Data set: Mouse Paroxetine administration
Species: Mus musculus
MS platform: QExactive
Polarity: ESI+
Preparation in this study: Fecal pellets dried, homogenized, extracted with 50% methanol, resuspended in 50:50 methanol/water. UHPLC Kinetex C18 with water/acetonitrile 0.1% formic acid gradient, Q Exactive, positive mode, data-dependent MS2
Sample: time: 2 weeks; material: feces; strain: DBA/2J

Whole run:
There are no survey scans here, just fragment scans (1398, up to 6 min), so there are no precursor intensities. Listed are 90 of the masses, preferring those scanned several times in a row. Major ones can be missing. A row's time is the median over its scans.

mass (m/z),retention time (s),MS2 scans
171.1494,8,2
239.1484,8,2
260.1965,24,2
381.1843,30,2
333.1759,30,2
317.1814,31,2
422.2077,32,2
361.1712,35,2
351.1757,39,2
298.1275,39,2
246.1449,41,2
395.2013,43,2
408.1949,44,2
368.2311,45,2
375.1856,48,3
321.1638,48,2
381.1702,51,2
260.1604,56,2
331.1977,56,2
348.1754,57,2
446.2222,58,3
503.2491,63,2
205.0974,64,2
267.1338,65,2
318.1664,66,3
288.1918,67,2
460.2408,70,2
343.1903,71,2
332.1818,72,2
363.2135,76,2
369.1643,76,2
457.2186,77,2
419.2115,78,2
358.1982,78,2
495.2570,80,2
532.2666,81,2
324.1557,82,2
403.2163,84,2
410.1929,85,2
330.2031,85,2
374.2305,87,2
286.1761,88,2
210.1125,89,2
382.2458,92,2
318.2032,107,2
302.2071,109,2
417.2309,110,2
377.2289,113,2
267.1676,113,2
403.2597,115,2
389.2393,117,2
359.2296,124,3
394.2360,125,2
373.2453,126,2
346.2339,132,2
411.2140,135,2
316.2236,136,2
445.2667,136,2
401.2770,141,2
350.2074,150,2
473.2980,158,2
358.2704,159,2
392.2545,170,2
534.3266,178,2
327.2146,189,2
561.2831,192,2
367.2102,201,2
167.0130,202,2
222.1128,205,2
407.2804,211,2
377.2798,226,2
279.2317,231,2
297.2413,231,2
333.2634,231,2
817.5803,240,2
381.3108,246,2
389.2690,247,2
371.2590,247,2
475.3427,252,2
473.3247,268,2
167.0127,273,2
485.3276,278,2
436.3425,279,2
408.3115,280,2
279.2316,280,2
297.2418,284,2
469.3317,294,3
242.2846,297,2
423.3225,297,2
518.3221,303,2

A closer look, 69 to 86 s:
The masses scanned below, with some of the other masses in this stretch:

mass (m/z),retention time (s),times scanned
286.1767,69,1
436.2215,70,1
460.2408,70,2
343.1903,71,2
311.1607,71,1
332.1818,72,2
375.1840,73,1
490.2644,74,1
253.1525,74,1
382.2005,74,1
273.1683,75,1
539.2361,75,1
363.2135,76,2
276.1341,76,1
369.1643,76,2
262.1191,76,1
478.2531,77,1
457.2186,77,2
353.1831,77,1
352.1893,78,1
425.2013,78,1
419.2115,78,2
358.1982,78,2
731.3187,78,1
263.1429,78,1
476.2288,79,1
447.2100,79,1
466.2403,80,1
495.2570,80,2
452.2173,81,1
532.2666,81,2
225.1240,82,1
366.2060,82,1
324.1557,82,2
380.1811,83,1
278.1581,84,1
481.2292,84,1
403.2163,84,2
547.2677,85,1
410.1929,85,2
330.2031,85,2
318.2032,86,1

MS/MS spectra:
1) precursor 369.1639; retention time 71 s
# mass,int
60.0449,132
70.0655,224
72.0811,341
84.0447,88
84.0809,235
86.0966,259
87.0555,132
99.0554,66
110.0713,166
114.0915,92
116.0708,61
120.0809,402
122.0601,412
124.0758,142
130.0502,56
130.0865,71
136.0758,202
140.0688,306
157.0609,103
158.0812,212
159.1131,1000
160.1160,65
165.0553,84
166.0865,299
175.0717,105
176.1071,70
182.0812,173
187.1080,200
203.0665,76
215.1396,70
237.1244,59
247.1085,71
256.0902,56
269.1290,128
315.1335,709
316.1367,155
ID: Precursor loses 3 H2O to 315.1335, C8H13NO5 to 166.0865. Low-mass fragments fit 130.0502 C5H8NO3+, 116.0708 C5H10NO2+, 99.0554 C4H7N2O+, 87.0555 C3H7N2O+, 86.0966 C5H12N+, 84.0809 C5H10N+, 84.0447 C4H6NO+, 72.0811 C4H10N+, 70.0655 C4H8N+, 60.0449 C2H6NO+.

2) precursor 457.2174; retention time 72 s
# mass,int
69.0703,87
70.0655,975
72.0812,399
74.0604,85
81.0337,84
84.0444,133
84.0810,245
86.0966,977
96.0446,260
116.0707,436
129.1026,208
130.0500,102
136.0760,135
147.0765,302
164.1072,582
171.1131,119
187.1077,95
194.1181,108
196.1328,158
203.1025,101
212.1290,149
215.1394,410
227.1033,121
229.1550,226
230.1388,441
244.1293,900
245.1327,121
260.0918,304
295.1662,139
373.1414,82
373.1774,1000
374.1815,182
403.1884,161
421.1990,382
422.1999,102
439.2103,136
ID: Precursor loses C6H10O5 to 295.1662. Low-mass fragments fit 147.0765 C5H11N2O3+, 130.0500 C5H8NO3+, 116.0707 C5H10NO2+, 86.0966 C5H12N+, 84.0810 C5H10N+, 84.0444 C4H6NO+, 74.0604 C3H8NO+, 72.0812 C4H10N+, 70.0655 C4H8N+, 69.0703 C5H9+. Tentative formulas, best first: C21H33N2O9+ 0.42.

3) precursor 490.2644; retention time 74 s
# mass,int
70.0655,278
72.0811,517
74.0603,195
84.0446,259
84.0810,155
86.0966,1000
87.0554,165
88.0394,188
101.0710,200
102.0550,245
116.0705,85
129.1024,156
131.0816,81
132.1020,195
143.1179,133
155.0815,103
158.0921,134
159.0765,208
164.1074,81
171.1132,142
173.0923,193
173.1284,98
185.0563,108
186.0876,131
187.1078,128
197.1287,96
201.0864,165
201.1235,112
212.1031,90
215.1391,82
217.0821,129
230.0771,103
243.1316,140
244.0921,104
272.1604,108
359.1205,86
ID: Low-mass fragments fit 158.0921 C6H12N3O2+, 116.0705 C5H10NO2+, 102.0550 C4H8NO2+, 101.0710 C4H9N2O+, 88.0394 C3H6NO2+, 87.0554 C3H7N2O+, 86.0966 C5H12N+, 84.0810 C5H10N+, 84.0446 C4H6NO+, 74.0603 C3H8NO+, 72.0811 C4H10N+, 70.0655 C4H8N+.

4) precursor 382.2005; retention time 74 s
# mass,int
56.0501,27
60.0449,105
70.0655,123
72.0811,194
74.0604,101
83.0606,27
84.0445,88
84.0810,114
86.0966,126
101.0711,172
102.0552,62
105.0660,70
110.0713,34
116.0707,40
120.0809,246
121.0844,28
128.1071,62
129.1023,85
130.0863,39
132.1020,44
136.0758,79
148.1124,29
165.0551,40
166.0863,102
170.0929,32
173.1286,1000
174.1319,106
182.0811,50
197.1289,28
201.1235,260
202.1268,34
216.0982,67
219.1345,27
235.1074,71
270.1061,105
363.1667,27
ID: Low-mass fragments fit 102.0552 C4H8NO2+, 101.0711 C4H9N2O+, 86.0966 C5H12N+, 84.0810 C5H10N+, 84.0445 C4H6NO+, 74.0604 C3H8NO+, 72.0811 C4H10N+, 70.0655 C4H8N+, 60.0449 C2H6NO+.

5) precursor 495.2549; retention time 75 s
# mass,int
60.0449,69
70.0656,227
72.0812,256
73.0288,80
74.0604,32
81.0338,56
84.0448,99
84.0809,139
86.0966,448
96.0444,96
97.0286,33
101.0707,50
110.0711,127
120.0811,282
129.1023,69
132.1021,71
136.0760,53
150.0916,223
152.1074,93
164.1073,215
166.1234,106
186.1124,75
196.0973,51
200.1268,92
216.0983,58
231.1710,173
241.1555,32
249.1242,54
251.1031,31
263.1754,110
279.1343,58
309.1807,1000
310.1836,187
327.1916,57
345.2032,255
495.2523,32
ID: Likely formula C22H34N6O7 ([M+H]+, ion C22H35N6O7+). This scan alone may not settle the call.
Assigned peaks:
  60.0449 C2H6NO+
  70.0656 C4H8N+
  72.0812 C4H10N+
  73.0288 C3H5O2+
  81.0338 C5H5O+
  84.0448 C4H6NO+
  84.0809 C5H10N+
  86.0966 C5H12N+
  96.0444 C5H6NO+
  101.0707 C4H9N2O+
  110.0711 C5H8N3+
  132.1021 C6H14NO2+
  136.0760 C8H10NO+
  150.0916 C9H12NO+
  152.1074 C9H14NO+
  164.1073 C10H14NO+
  166.1234 C10H16NO+
  186.1124 C9H16NO3+
  196.0973 C10H14NO3+
  216.0983 C8H14N3O4+
  231.1710 C11H23N2O3+
  249.1242 C13H17N2O3+
  263.1754 C15H23N2O2+
  279.1343 C14H19N2O4+
  309.1807 C16H25N2O4+ (loss of C6H10N4O3)
  495.2523 precursor

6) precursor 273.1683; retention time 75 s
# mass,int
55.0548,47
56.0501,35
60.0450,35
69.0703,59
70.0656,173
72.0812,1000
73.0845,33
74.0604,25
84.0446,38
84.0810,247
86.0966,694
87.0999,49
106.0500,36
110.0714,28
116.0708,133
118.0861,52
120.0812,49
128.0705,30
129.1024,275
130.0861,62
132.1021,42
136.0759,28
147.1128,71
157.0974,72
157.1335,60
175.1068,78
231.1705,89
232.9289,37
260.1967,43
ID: Low-mass fragments fit 86.0966 C5H12N+, 84.0810 C5H10N+, 72.0812 C4H10N+, 70.0656 C4H8N+, 69.0703 C5H9+.

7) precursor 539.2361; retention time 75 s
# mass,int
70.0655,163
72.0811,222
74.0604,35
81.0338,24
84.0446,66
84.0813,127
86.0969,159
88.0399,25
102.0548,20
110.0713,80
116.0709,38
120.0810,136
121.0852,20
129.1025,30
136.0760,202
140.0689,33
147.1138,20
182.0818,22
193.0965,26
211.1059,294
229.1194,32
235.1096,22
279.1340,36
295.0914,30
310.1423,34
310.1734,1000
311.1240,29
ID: Low-mass fragments fit 86.0969 C5H12N+, 84.0813 C5H10N+, 84.0446 C4H6NO+, 72.0811 C4H10N+, 70.0655 C4H8N+.

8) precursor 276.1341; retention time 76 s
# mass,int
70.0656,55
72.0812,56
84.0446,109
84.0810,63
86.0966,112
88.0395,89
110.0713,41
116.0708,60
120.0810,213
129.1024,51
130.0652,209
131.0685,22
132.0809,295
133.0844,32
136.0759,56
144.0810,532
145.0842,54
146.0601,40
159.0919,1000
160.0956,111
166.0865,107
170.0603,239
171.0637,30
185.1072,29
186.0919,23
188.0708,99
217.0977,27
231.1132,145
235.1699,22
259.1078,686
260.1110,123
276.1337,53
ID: Tentatively tryptophylalanine, CC(NC(=O)C(N)Cc1c[nH]c2ccccc12)C(=O)O or a related isomer (C14H17N3O3, [M+H]+).
Assigned peaks:
  70.0656 C4H8N+
  72.0812 C4H10N+
  84.0446 C4H6NO+ (loss of C10H12N2O2)
  84.0810 C5H10N+ (loss of C9H8N2O3)
  86.0966 C5H12N+ (loss of C9H6N2O3)
  88.0395 C3H6NO2+ (loss of C11H12N2O)
  110.0713 C5H8N3+ (loss of C9H10O3)
  116.0708 C5H10NO2+ (loss of C9H8N2O)
  130.0652 C9H8N+ (loss of C5H10N2O3)
  132.0809 C9H10N+ (loss of C5H8N2O3)
  136.0759 C8H10NO+ (loss of C6H8N2O2)
  144.0810 C10H10N+ (loss of C4H8N2O3)
  159.0919 C10H11N2+ (loss of C4H7NO3)
  166.0865 C9H12NO2+ (loss of C5H6N2O)
  170.0603 C11H8NO+ (loss of C3H10N2O2)
  188.0708 C11H10NO2+ (loss of C3H8N2O)
  231.1132 C13H15N2O2+ (loss of CH3NO)
  259.1078 C14H15N2O3+ (loss of NH3)
  276.1337 precursor

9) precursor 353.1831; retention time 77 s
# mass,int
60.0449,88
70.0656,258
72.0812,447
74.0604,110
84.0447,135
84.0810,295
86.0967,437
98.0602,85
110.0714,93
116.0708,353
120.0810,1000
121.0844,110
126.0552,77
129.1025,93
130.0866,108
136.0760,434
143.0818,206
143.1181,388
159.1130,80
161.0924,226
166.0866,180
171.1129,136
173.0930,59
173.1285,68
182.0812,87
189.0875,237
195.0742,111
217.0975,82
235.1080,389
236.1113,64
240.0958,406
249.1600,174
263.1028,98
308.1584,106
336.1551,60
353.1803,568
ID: Low-mass fragments fit 116.0708 C5H10NO2+, 86.0967 C5H12N+, 84.0810 C5H10N+, 84.0447 C4H6NO+, 74.0604 C3H8NO+, 72.0812 C4H10N+, 70.0656 C4H8N+, 60.0449 C2H6NO+. Tentative formulas, best first: C16H25N4O5+ 0.30.

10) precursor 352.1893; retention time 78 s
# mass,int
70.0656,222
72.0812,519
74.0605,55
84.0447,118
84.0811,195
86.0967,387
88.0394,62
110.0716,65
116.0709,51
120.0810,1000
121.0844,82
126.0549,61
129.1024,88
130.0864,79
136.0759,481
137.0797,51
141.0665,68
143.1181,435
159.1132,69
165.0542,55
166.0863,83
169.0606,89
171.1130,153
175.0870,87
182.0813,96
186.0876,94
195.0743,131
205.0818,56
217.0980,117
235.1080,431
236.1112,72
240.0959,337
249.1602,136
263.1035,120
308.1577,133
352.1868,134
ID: Tentative composition C17H26N3O5+. This scan alone may not settle the call.
Assigned peaks:
  70.0656 C4H8N+
  72.0812 C4H10N+
  74.0605 C3H8NO+
  84.0447 C4H6NO+
  84.0811 C5H10N+
  86.0967 C5H12N+
  88.0394 C3H6NO2+
  110.0716 C5H8N3+
  116.0709 C5H10NO2+
  126.0549 C6H8NO2+
  130.0864 C6H12NO2+
  136.0759 C8H10NO+
  141.0665 C6H9N2O2+
  143.1181 C7H15N2O+
  159.1132 C7H15N2O2+ (loss of C10H11NO3)
  165.0542 C9H9O3+ (loss of C8H17N3O2)
  166.0863 C9H12NO2+ (loss of C8H14N2O3)
  169.0606 C7H9N2O3+ (loss of C10H17NO2)
  171.1130 C8H15N2O2+ (loss of C9H11NO3)
  175.0870 C10H11N2O+ (loss of C7H15NO4)
  182.0813 C9H12NO3+ (loss of C8H14N2O2)
  186.0876 C7H12N3O3+ (loss of C10H14O2)
  205.0818 C7H13N2O5+ (loss of C10H13N)
  217.0980 C12H13N2O2+ (loss of C5H13NO3)
  235.1080 C12H15N2O3+ (loss of C5H11NO2)
  249.1602 C14H21N2O2+ (loss of C3H5NO3)
  263.1035 C13H15N2O4+ (loss of C4H11NO)
  352.1868 precursor

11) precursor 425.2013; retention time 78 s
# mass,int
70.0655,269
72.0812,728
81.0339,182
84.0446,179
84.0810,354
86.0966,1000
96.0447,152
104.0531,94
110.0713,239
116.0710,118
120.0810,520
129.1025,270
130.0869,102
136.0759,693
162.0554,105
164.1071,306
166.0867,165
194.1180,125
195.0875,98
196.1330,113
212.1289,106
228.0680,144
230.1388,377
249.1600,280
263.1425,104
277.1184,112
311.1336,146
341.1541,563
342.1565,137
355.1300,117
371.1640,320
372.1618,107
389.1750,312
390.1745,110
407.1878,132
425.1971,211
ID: Likely formula C17H30N4O7 ([M+Na]+, ion C17H30N4NaO7+). Another ion of the same compound would help confirm this.
Assigned peaks:
  70.0655 C4H8N+
  72.0812 C4H10N+
  81.0339 C5H5O+
  84.0446 C4H6NO+
  84.0810 C5H10N+
  86.0966 C5H12N+
  96.0447 C5H6NO+
  110.0713 C5H8N3+
  116.0710 C5H10NO2+
  130.0869 C6H12NO2+
  136.0759 C8H10NO+
  162.0554 C9H8NO2+
  164.1071 C10H14NO+
  166.0867 C9H12NO2+
  194.1180 C11H16NO2+
  196.1330 C11H18NO2+
  212.1289 C11H18NO3+
  230.1388 C11H20NO4+ (loss of C6H10N3NaO3)
  249.1600 C14H21N2O2+ (loss of C3H9N2NaO5)
  277.1184 C14H17N2O4+
  407.1878 C17H28N4NaO6+ (loss of H2O)
  425.1971 precursor

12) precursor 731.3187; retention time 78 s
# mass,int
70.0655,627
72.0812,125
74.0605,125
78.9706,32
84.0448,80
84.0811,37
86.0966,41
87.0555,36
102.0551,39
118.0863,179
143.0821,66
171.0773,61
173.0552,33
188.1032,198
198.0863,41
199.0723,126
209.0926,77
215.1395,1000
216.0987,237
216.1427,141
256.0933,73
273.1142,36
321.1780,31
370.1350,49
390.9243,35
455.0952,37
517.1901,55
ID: Likely formula C29H46N8O14 ([M+H]+, ion C29H47N8O14+).
Assigned peaks:
  70.0655 C4H8N+
  72.0812 C4H10N+
  74.0605 C3H8NO+
  84.0448 C4H6NO+
  86.0966 C5H12N+
  118.0863 C5H12NO2+
  143.0821 C6H11N2O2+
  171.0773 C7H11N2O3+
  188.1032 C7H14N3O3+
  209.0926 C10H13N2O3+
  215.1395 C10H19N2O3+

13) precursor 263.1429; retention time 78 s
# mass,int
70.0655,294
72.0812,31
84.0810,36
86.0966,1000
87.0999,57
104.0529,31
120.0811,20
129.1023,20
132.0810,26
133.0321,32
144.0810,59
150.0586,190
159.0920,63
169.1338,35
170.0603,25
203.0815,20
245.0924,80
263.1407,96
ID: [M+H]+ of C11H22N2O3S; probably Leu-met, CSCCC(NC(=O)C(N)CC(C)C)C(=O)O or a near isomer.
Candidates for C11H22N2O3S [M+H]+, with the chance of each:
  Leu-met, CSCCC(NC(=O)C(N)CC(C)C)C(=O)O: 39%
  H-Ile-Met-OH, CCC(C)C(N)C(=O)NC(CCSC)C(=O)O: 6%
  not listed: 55%
Assigned peaks:
  70.0655 C4H8N+ (loss of C7H15NO3S)
  86.0966 C5H12N+ (loss of C6H11NO3S)
  144.0810 C10H10N+
  150.0586 C5H12NO2S+ (loss of C6H11NO)
  159.0920 C10H11N2+
  263.1407 precursor

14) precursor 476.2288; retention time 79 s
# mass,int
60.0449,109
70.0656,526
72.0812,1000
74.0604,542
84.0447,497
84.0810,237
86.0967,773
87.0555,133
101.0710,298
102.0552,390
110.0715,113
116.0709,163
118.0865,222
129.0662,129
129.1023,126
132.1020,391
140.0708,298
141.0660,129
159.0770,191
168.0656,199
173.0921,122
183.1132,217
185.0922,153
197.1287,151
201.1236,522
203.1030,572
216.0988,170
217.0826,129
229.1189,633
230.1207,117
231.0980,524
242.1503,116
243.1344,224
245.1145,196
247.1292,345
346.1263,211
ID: Low-mass fragments fit 118.0865 C5H12NO2+, 116.0709 C5H10NO2+, 102.0552 C4H8NO2+, 101.0710 C4H9N2O+, 87.0555 C3H7N2O+, 86.0967 C5H12N+, 84.0810 C5H10N+, 84.0447 C4H6NO+, 74.0604 C3H8NO+, 72.0812 C4H10N+, 70.0656 C4H8N+, 60.0449 C2H6NO+.

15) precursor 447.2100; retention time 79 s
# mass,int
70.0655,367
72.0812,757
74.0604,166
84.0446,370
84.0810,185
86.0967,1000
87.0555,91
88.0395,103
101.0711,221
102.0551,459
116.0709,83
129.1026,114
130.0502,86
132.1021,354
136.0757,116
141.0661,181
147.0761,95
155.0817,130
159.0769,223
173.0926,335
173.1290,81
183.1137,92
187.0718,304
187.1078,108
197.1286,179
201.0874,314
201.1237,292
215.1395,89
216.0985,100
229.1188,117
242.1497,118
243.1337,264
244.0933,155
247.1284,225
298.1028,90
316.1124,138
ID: Likely formula C18H30N4O9 ([M+H]+, ion C18H31N4O9+).
Assigned peaks:
  70.0655 C4H8N+
  72.0812 C4H10N+
  74.0604 C3H8NO+
  84.0446 C4H6NO+
  84.0810 C5H10N+
  86.0967 C5H12N+
  87.0555 C3H7N2O+
  88.0395 C3H6NO2+
  101.0711 C4H9N2O+
  102.0551 C4H8NO2+
  116.0709 C5H10NO2+
  130.0502 C5H8NO3+
  132.1021 C6H14NO2+
  136.0757 C8H10NO+
  141.0661 C6H9N2O2+
  147.0761 C5H11N2O3+
  155.0817 C7H11N2O2+
  159.0769 C6H11N2O3+
  173.0926 C7H13N2O3+
  173.1290 C8H17N2O2+
  183.1137 C9H15N2O2+
  187.0718 C7H11N2O4+
  187.1078 C8H15N2O3+
  197.1286 C10H17N2O2+
  201.0874 C8H13N2O4+
  201.1237 C9H17N2O3+
  215.1395 C10H19N2O3+
  216.0985 C8H14N3O4+
  229.1188 C10H17N2O4+
  242.1497 C11H20N3O3+
  243.1337 C11H19N2O4+
  244.0933 C9H14N3O5+
  247.1284 C10H19N2O5+
  298.1028 C12H16N3O6+ (loss of C6H15NO3)
  316.1124 C12H18N3O7+ (loss of C6H13NO2)

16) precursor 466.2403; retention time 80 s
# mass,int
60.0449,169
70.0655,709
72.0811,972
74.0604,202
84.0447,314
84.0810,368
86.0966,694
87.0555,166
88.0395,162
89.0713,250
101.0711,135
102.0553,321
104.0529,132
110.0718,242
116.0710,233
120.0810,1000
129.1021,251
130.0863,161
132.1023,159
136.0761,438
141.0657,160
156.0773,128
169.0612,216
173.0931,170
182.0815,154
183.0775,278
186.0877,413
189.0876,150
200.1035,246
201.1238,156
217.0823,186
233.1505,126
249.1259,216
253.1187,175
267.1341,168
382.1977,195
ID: Low-mass fragments fit 141.0657 C6H9N2O2+, 116.0710 C5H10NO2+, 102.0553 C4H8NO2+, 101.0711 C4H9N2O+, 89.0713 C3H9N2O+, 88.0395 C3H6NO2+, 87.0555 C3H7N2O+, 86.0966 C5H12N+, 84.0810 C5H10N+, 84.0447 C4H6NO+, 74.0604 C3H8NO+, 72.0811 C4H10N+, 70.0655 C4H8N+, 60.0449 C2H6NO+.

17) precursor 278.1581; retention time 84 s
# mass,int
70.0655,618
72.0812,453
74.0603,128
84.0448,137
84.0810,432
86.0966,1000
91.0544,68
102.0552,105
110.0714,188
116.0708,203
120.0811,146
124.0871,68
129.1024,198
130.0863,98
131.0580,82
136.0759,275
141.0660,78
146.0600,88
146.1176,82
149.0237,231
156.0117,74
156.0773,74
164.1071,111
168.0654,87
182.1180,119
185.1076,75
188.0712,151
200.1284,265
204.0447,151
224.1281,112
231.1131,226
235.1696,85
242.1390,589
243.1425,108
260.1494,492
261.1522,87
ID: Likely formula C12H23NO6 ([M+H]+, ion C12H24NO6+).
Assigned peaks:
  70.0655 C4H8N+
  72.0812 C4H10N+
  74.0603 C3H8NO+
  84.0448 C4H6NO+ (loss of C8H18O5)
  84.0810 C5H10N+ (loss of C7H14O6)
  86.0966 C5H12N+ (loss of C7H12O6)
  91.0544 C7H7+
  102.0552 C4H8NO2+ (loss of C8H16O4)
  116.0708 C5H10NO2+ (loss of C7H14O4)
  130.0863 C6H12NO2+ (loss of C6H12O4)
  136.0759 C8H10NO+
  146.0600 C9H8NO+
  146.1176 C7H16NO2+ (loss of C5H8O4)
  149.0237 C8H5O3+
  164.1071 C10H14NO+
  182.1180 C10H16NO2+
  200.1284 C10H18NO3+ (loss of C2H6O3)
  224.1281 C12H18NO3+ (loss of 3 H2O)
  242.1390 C12H20NO4+ (loss of 2 H2O)
  260.1494 C12H22NO5+ (loss of H2O)

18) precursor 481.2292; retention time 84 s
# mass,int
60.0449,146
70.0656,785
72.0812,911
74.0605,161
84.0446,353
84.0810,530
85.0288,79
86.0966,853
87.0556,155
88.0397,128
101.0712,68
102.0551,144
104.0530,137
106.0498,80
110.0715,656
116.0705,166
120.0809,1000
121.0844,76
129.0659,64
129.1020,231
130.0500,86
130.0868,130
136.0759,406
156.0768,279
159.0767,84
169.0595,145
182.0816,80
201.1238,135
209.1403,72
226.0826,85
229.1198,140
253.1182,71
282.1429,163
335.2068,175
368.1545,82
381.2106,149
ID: Likely formula C22H32N4O8 ([M+H]+, ion C22H33N4O8+). This scan alone may not settle the call.
Candidates for C22H32N4O8 [M+H]+, with the chance of each:
  CC(C)CC(N)C(=O)NCC(=O)NC(CCC(=O)O)C(=O)NC(Cc1ccc(O)cc1)C(=O)O (in silico): 10%
  CCC(C)C(N)C(=O)NCC(=O)NC(CCC(=O)O)C(=O)NC(Cc1ccc(O)cc1)C(=O)O (in silico): 3%
  not listed: 87%
Assigned peaks:
  60.0449 C2H6NO+
  70.0656 C4H8N+
  72.0812 C4H10N+
  74.0605 C3H8NO+
  84.0446 C4H6NO+
  84.0810 C5H10N+
  85.0288 C4H5O2+
  86.0966 C5H12N+
  87.0556 C3H7N2O+
  88.0397 C3H6NO2+
  101.0712 C4H9N2O+
  102.0551 C4H8NO2+
  106.0498 C3H8NO3+
  110.0715 C5H8N3+
  116.0705 C5H10NO2+
  129.0659 C5H9N2O2+
  130.0500 C5H8NO3+
  130.0868 C6H12NO2+
  136.0759 C8H10NO+
  156.0768 C6H10N3O2+
  159.0767 C6H11N2O3+
  182.0816 C9H12NO3+
  201.1238 C9H17N2O3+
  209.1403 C10H17N4O+
  226.0826 C9H12N3O4+
  229.1198 C10H17N2O4+
  253.1182 C12H17N2O4+

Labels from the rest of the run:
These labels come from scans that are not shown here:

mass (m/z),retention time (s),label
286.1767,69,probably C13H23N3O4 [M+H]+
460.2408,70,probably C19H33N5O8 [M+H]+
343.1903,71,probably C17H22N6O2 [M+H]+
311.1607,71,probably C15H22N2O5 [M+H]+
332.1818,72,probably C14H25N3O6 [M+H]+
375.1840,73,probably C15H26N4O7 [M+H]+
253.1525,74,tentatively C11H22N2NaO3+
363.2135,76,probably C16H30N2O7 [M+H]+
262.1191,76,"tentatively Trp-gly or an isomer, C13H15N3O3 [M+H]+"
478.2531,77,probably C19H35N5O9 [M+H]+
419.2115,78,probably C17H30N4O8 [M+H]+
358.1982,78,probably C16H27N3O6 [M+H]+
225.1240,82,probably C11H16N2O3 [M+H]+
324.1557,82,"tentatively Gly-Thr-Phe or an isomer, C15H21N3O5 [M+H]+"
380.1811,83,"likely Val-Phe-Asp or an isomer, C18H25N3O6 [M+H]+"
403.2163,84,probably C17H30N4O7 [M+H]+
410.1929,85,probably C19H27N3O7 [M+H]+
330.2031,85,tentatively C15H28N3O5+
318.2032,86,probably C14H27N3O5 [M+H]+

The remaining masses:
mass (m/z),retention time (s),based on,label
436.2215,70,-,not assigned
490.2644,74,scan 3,not assigned
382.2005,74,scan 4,not assigned
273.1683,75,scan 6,not assigned
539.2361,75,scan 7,not assigned
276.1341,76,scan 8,"tentatively tryptophylalanine or an isomer, C14H17N3O3 [M+H]+"
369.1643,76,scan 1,not assigned
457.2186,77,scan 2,not assigned
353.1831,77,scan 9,not assigned
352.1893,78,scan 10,tentatively C17H26N3O5+
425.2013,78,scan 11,probably C17H30N4O7 [M+Na]+
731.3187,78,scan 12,probably C29H46N8O14 [M+H]+
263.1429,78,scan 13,"likely Leu-met or an isomer, C11H22N2O3S [M+H]+"
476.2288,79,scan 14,not assigned
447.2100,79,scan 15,probably C18H30N4O9 [M+H]+
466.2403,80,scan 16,not assigned
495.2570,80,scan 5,probably C22H34N6O7 [M+H]+
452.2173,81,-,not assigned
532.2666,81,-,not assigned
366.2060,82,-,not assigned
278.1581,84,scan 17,probably C12H23NO6 [M+H]+
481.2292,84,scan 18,probably C22H32N4O8 [M+H]+
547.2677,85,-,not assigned